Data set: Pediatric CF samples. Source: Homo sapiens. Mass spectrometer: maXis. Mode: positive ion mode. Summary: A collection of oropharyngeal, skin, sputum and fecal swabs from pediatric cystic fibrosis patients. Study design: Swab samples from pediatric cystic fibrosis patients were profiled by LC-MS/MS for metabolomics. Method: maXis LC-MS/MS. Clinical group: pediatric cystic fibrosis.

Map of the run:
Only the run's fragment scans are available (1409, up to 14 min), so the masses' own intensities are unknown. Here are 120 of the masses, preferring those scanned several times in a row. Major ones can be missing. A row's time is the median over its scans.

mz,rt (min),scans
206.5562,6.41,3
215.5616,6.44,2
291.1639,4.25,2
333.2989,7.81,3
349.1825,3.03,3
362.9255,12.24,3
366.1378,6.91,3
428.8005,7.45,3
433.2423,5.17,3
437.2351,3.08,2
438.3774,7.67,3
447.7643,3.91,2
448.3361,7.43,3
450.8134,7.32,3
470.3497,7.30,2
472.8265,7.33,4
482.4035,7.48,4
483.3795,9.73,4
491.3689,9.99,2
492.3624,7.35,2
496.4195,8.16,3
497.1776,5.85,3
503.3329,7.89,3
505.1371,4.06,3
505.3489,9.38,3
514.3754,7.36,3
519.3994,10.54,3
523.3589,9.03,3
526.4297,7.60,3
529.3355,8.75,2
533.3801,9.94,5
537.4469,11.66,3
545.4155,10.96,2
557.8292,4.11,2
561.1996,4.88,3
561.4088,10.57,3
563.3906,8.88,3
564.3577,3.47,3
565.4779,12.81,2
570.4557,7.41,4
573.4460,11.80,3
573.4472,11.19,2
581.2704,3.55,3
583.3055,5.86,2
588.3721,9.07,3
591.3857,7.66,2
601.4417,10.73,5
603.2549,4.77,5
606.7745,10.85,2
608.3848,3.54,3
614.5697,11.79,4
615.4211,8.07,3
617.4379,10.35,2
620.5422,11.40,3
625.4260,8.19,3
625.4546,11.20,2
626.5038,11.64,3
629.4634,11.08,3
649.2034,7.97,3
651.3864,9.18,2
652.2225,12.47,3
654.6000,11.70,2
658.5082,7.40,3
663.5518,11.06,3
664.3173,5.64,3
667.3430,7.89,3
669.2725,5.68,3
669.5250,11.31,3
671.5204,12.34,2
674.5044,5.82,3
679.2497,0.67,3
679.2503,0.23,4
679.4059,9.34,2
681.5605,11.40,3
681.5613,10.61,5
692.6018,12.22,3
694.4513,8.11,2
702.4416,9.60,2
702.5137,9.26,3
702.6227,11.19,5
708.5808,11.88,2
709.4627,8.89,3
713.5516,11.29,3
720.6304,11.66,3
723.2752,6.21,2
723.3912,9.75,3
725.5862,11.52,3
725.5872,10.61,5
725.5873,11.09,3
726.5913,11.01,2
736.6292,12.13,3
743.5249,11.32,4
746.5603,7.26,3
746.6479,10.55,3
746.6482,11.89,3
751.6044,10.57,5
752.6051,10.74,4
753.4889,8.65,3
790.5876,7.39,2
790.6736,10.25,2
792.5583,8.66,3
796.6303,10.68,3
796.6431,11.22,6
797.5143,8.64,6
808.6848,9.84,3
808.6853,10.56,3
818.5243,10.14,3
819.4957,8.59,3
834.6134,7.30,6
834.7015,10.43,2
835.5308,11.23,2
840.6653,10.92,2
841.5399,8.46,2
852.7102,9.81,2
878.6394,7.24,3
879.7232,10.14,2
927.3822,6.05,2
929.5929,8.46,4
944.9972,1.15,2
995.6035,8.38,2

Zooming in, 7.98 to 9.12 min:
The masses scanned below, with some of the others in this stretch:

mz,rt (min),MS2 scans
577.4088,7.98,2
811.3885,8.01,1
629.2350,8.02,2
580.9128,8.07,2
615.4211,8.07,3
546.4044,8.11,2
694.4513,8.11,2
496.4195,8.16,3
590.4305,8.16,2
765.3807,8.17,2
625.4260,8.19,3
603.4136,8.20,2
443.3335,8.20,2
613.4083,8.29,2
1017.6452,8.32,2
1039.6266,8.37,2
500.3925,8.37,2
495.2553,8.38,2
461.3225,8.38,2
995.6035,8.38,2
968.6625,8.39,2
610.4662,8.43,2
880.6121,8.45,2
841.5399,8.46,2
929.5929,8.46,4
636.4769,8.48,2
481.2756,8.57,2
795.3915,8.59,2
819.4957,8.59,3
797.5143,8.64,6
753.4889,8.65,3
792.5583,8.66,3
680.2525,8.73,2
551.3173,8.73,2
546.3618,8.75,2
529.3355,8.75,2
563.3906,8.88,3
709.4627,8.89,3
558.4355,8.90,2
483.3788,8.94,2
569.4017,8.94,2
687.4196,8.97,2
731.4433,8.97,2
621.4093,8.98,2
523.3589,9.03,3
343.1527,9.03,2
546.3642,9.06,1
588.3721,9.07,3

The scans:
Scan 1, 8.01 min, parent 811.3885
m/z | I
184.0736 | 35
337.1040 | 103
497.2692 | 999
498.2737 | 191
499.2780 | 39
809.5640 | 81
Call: Likely formula C42H60O14 ([M+Na]+, ion C42H60NaO14+).
Peaks: 497.2692: C24H42NaO9+; 337.1040: C18H18NaO5+

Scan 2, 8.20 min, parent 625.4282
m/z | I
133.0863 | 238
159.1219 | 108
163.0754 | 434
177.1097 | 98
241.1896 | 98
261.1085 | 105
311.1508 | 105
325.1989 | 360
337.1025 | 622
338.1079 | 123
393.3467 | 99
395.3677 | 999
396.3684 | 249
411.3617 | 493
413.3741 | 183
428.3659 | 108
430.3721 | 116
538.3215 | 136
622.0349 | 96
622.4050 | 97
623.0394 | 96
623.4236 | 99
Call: Fragments with one fitting formula: 133.0863 C6H13O3+. Formula: undetermined. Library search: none.

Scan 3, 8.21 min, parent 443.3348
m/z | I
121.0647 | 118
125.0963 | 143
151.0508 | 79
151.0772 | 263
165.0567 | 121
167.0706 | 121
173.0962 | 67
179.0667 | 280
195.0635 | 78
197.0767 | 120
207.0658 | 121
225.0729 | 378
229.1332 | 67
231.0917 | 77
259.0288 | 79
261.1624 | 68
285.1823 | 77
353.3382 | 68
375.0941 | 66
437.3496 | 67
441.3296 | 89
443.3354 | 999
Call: Fragments with one fitting formula: 167.0706 C9H11O3+, 125.0963 C8H13O+, 121.0647 C8H9O+. Formula: undetermined. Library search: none.

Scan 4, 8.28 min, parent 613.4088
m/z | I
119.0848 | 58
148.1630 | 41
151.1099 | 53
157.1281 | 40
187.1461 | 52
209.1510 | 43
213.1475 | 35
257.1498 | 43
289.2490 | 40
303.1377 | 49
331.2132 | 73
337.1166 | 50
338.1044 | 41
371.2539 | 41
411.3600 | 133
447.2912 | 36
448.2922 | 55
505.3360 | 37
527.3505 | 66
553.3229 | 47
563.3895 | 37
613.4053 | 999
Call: Ion formula probably C35H58NaO7+. This scan alone may not settle the call.

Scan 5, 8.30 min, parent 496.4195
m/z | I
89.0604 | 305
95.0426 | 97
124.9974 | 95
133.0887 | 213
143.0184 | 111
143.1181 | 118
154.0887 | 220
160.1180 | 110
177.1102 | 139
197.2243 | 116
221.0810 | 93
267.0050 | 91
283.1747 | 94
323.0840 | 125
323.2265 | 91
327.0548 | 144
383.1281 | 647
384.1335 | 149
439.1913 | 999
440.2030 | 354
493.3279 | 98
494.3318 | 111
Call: Ion formula probably C26H58NO7+. Much of the strong signal is not assigned to this ion.

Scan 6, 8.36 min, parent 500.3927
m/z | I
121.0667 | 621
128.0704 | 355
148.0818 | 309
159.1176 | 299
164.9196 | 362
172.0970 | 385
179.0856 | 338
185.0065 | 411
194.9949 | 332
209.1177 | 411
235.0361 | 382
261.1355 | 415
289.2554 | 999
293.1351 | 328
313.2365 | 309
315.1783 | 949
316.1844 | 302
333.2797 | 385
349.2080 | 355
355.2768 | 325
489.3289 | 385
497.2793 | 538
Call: Fragments with one fitting formula: 172.0970 C8H14NO3+, 128.0704 C6H10NO2+. Formula: undetermined. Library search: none.

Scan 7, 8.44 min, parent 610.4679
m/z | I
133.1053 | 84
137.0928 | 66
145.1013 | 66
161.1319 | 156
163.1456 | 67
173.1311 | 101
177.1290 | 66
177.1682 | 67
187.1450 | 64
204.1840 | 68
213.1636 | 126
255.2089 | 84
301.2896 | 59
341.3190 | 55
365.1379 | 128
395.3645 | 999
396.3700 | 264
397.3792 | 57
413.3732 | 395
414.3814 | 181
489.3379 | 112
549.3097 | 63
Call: Composition C35H64NO7+; not identified further. This scan alone may not settle the call.

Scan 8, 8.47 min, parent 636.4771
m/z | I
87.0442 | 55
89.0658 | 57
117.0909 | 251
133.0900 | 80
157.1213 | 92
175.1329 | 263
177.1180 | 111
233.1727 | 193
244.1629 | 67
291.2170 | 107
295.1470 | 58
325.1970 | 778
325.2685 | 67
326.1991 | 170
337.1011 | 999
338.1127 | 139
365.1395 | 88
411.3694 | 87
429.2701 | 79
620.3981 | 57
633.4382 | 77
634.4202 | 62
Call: Fragments with one fitting formula: 117.0909 C6H13O2+, 87.0442 C4H7O2+. Formula: undetermined. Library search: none.

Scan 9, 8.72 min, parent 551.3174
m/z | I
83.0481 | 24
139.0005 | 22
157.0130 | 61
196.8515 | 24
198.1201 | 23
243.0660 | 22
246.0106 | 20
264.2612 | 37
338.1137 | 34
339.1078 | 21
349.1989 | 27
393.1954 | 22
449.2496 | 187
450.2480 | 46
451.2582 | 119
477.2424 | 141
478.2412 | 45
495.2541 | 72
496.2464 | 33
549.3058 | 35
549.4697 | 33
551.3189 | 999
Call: Likely formula C28H48O9 ([M+Na]+, ion C28H48NaO9+). This ion alone may not settle the call.
Peaks: 551.3189: C28H48NaO9+ precursor; 495.2541: C24H40NaO9+ (loss of C4H8); 477.2424: C24H38NaO8+ (loss of C4H10O); 449.2496: C23H38NaO7+ (loss of C5H10O2); 157.0130: C6H5O5+; 139.0005: C4H4NaO4+; 83.0481: C5H7O+

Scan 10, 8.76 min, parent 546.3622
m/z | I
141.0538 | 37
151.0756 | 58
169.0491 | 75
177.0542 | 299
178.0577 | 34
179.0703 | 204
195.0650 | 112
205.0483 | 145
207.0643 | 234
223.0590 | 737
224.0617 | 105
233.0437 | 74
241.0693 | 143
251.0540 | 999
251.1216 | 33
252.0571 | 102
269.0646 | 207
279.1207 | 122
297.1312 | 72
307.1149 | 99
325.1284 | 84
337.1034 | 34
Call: Elutes with scan 9, and the two masses fit one molecule, C28H48O9, as [M+Na]+ there and [M+NH4]+ here. That would make the ion C28H52NO9+.
Peaks: 297.1312: C15H21O6+; 279.1207: C15H19O5+; 269.0646: C12H13O7+; 251.0540: C12H11O6+; 241.0693: C11H13O6+; 233.0437: C12H9O5+; 223.0590: C11H11O5+; 207.0643: C11H11O4+; 205.0483: C11H9O4+; 195.0650: C10H11O4+; 179.0703: C10H11O3+; 177.0542: C10H9O3+; 169.0491: C8H9O4+; 151.0756: C9H11O2+

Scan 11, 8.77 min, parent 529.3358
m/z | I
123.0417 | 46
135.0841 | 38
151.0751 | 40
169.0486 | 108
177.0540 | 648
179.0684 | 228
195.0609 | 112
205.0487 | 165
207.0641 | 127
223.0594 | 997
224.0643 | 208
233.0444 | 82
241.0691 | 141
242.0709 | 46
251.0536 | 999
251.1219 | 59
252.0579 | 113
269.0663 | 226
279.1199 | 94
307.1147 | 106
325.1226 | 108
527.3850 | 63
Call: Comes out with scan 9, and the two masses fit one molecule, C28H48O9, as [M+Na]+ there and [M+H]+ here. The ion is then C28H49O9+.
Peaks: 251.0536: C12H11O6+; 241.0691: C11H13O6+; 233.0444: C12H9O5+; 223.0594: C11H11O5+; 207.0641: C11H11O4+; 205.0487: C11H9O4+; 177.0540: C10H9O3+; 169.0486: C8H9O4+; 151.0751: C9H11O2+

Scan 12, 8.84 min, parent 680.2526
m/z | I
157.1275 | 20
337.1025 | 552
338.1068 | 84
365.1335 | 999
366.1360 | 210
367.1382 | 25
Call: Tentative formulas, best first: C30H43NNaO15+, score 0.10. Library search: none.

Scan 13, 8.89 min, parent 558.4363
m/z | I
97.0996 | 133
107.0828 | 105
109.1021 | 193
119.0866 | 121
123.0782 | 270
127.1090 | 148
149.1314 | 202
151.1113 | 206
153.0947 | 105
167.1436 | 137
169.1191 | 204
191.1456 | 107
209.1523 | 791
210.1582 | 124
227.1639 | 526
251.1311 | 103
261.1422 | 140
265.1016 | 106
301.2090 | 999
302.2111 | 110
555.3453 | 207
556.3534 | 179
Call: Fragments with one fitting formula: 151.1113 C10H15O+, 149.1314 C11H17+. Formula: undetermined. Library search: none.

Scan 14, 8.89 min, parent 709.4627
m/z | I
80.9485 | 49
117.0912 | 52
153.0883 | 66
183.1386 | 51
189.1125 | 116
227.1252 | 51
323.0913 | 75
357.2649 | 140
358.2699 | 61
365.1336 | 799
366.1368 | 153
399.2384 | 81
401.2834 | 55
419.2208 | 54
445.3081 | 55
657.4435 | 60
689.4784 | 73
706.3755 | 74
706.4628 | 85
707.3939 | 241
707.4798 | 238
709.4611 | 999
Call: Fragments with one fitting formula: 117.0912 C6H13O2+. Formula: undetermined. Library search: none.

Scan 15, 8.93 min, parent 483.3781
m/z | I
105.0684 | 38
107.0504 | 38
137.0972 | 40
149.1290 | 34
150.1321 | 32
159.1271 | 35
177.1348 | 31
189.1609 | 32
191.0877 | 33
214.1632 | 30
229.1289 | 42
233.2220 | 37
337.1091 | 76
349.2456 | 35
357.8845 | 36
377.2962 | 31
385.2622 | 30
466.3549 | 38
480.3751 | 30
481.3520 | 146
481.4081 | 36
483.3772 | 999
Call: Ion formula probably C30H52NaO3+. This scan alone may not settle the call.

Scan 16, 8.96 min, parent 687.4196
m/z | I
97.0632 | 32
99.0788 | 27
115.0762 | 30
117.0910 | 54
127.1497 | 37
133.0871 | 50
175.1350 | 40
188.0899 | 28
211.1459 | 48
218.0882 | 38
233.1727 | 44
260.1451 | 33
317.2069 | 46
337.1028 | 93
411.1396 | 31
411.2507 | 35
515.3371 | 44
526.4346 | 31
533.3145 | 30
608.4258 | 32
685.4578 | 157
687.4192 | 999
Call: Fragments with one fitting formula: 117.0910 C6H13O2+. Formula: undetermined. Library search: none.

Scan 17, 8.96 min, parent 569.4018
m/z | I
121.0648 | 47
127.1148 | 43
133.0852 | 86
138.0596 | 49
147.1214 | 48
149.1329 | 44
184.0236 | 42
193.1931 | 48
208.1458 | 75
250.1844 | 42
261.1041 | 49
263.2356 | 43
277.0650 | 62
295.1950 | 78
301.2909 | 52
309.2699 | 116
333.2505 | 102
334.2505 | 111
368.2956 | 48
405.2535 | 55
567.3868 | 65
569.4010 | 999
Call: Ion formula probably C30H58NaO8+. This ion alone may not settle the call.

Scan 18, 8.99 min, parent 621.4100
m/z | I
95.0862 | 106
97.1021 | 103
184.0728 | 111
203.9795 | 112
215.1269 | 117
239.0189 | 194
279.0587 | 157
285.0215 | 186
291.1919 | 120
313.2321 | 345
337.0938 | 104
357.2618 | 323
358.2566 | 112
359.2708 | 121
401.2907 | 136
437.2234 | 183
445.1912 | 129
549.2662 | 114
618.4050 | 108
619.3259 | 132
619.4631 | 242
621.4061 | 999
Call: Formula: undetermined. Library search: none.

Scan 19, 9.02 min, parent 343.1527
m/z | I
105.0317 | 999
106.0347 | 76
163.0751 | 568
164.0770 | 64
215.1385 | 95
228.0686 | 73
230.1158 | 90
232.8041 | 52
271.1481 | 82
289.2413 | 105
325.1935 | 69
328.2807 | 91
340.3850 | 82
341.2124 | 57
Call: Composition C20H23O5+; not identified further. Much of the strong signal is not assigned to this ion.

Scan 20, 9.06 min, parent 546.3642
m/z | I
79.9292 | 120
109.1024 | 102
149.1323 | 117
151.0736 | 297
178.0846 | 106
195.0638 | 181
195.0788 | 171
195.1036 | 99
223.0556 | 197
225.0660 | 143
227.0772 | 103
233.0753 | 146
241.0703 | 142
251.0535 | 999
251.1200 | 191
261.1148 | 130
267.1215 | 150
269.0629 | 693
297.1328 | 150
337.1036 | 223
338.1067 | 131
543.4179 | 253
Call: Ion formula probably C28H52NO9+. This scan alone may not settle the call.

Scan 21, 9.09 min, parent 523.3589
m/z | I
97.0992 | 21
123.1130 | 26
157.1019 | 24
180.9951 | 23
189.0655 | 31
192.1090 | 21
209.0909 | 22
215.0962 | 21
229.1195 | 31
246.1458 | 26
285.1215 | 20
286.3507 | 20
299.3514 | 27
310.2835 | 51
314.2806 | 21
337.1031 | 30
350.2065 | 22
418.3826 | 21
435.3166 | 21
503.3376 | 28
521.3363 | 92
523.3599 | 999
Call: Composition C28H52NaO7+; not identified further. This scan alone may not settle the call.

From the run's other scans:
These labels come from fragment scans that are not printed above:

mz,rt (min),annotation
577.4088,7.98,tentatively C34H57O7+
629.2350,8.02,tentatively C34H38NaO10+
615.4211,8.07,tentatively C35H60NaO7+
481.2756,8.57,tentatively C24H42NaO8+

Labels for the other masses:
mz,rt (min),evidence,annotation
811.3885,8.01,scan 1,probably C42H60O14 [M+Na]+
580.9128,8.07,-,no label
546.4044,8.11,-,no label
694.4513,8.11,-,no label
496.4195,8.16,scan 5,tentatively C26H58NO7+ (the spectrum may be mixed)
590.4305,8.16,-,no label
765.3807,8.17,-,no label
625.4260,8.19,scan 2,no label
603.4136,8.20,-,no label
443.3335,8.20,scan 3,no label
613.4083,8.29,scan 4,tentatively C35H58NaO7+
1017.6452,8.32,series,"probably a PEG-type polymer or detergent, in a series 44.026 Da apart in neutral mass"
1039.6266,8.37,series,"probably a PEG-type polymer or detergent, in a series 44.026 Da apart in neutral mass"
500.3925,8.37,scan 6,no label
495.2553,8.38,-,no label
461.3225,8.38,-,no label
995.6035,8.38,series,"probably a PEG-type polymer or detergent, in a series 44.026 Da apart in neutral mass"
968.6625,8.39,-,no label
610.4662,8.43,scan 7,probably C35H64NO7+
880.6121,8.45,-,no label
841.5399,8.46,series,"probably a PEG-type polymer or detergent, in a series 44.026 Da apart in neutral mass"
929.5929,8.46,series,"probably a PEG-type polymer or detergent, in a series 44.026 Da apart in neutral mass"
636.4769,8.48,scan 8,no label
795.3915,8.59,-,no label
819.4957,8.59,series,"probably a PEG-type polymer or detergent, in a series 44.026 Da apart in neutral mass"
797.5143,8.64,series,"probably a PEG-type polymer or detergent, in a series 44.026 Da apart in neutral mass"
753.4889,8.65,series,"probably a PEG-type polymer or detergent, in a series 44.026 Da apart in neutral mass"
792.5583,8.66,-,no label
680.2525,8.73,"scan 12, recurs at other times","no label (perhaps background, or a peak's tail)"
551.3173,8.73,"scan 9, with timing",probably [M+Na]+ of the molecule that gives 546.3618 (C28H48O9)
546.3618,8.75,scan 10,probably C28H48O9 [M+NH4]+
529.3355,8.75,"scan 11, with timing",probably [M+H]+ of the molecule that gives 546.3618 (C28H48O9)
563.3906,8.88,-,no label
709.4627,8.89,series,"probably a PEG-type polymer or detergent, in a series 44.026 Da apart in neutral mass"
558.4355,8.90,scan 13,no label
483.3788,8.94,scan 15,tentatively C30H52NaO3+
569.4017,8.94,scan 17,tentatively C30H58NaO8+
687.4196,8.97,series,"probably a PEG-type polymer or detergent, in a series 44.026 Da apart in neutral mass"
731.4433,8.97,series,"probably a PEG-type polymer or detergent, in a series 44.026 Da apart in neutral mass"
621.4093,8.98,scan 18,no label
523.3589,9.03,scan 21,probably C28H52NaO7+
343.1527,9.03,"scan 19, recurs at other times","probably C20H23O5+ (the spectrum may be mixed) (perhaps background, or a peak's tail)"
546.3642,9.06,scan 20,tentatively C28H52NO9+
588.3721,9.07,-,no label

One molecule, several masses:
- At 8.75 min, 3 masses probably come from one molecule, C28H48O9: 546.3618 [M+NH4]+, 529.3355 [M+H]+ and 551.3173 [M+Na]+.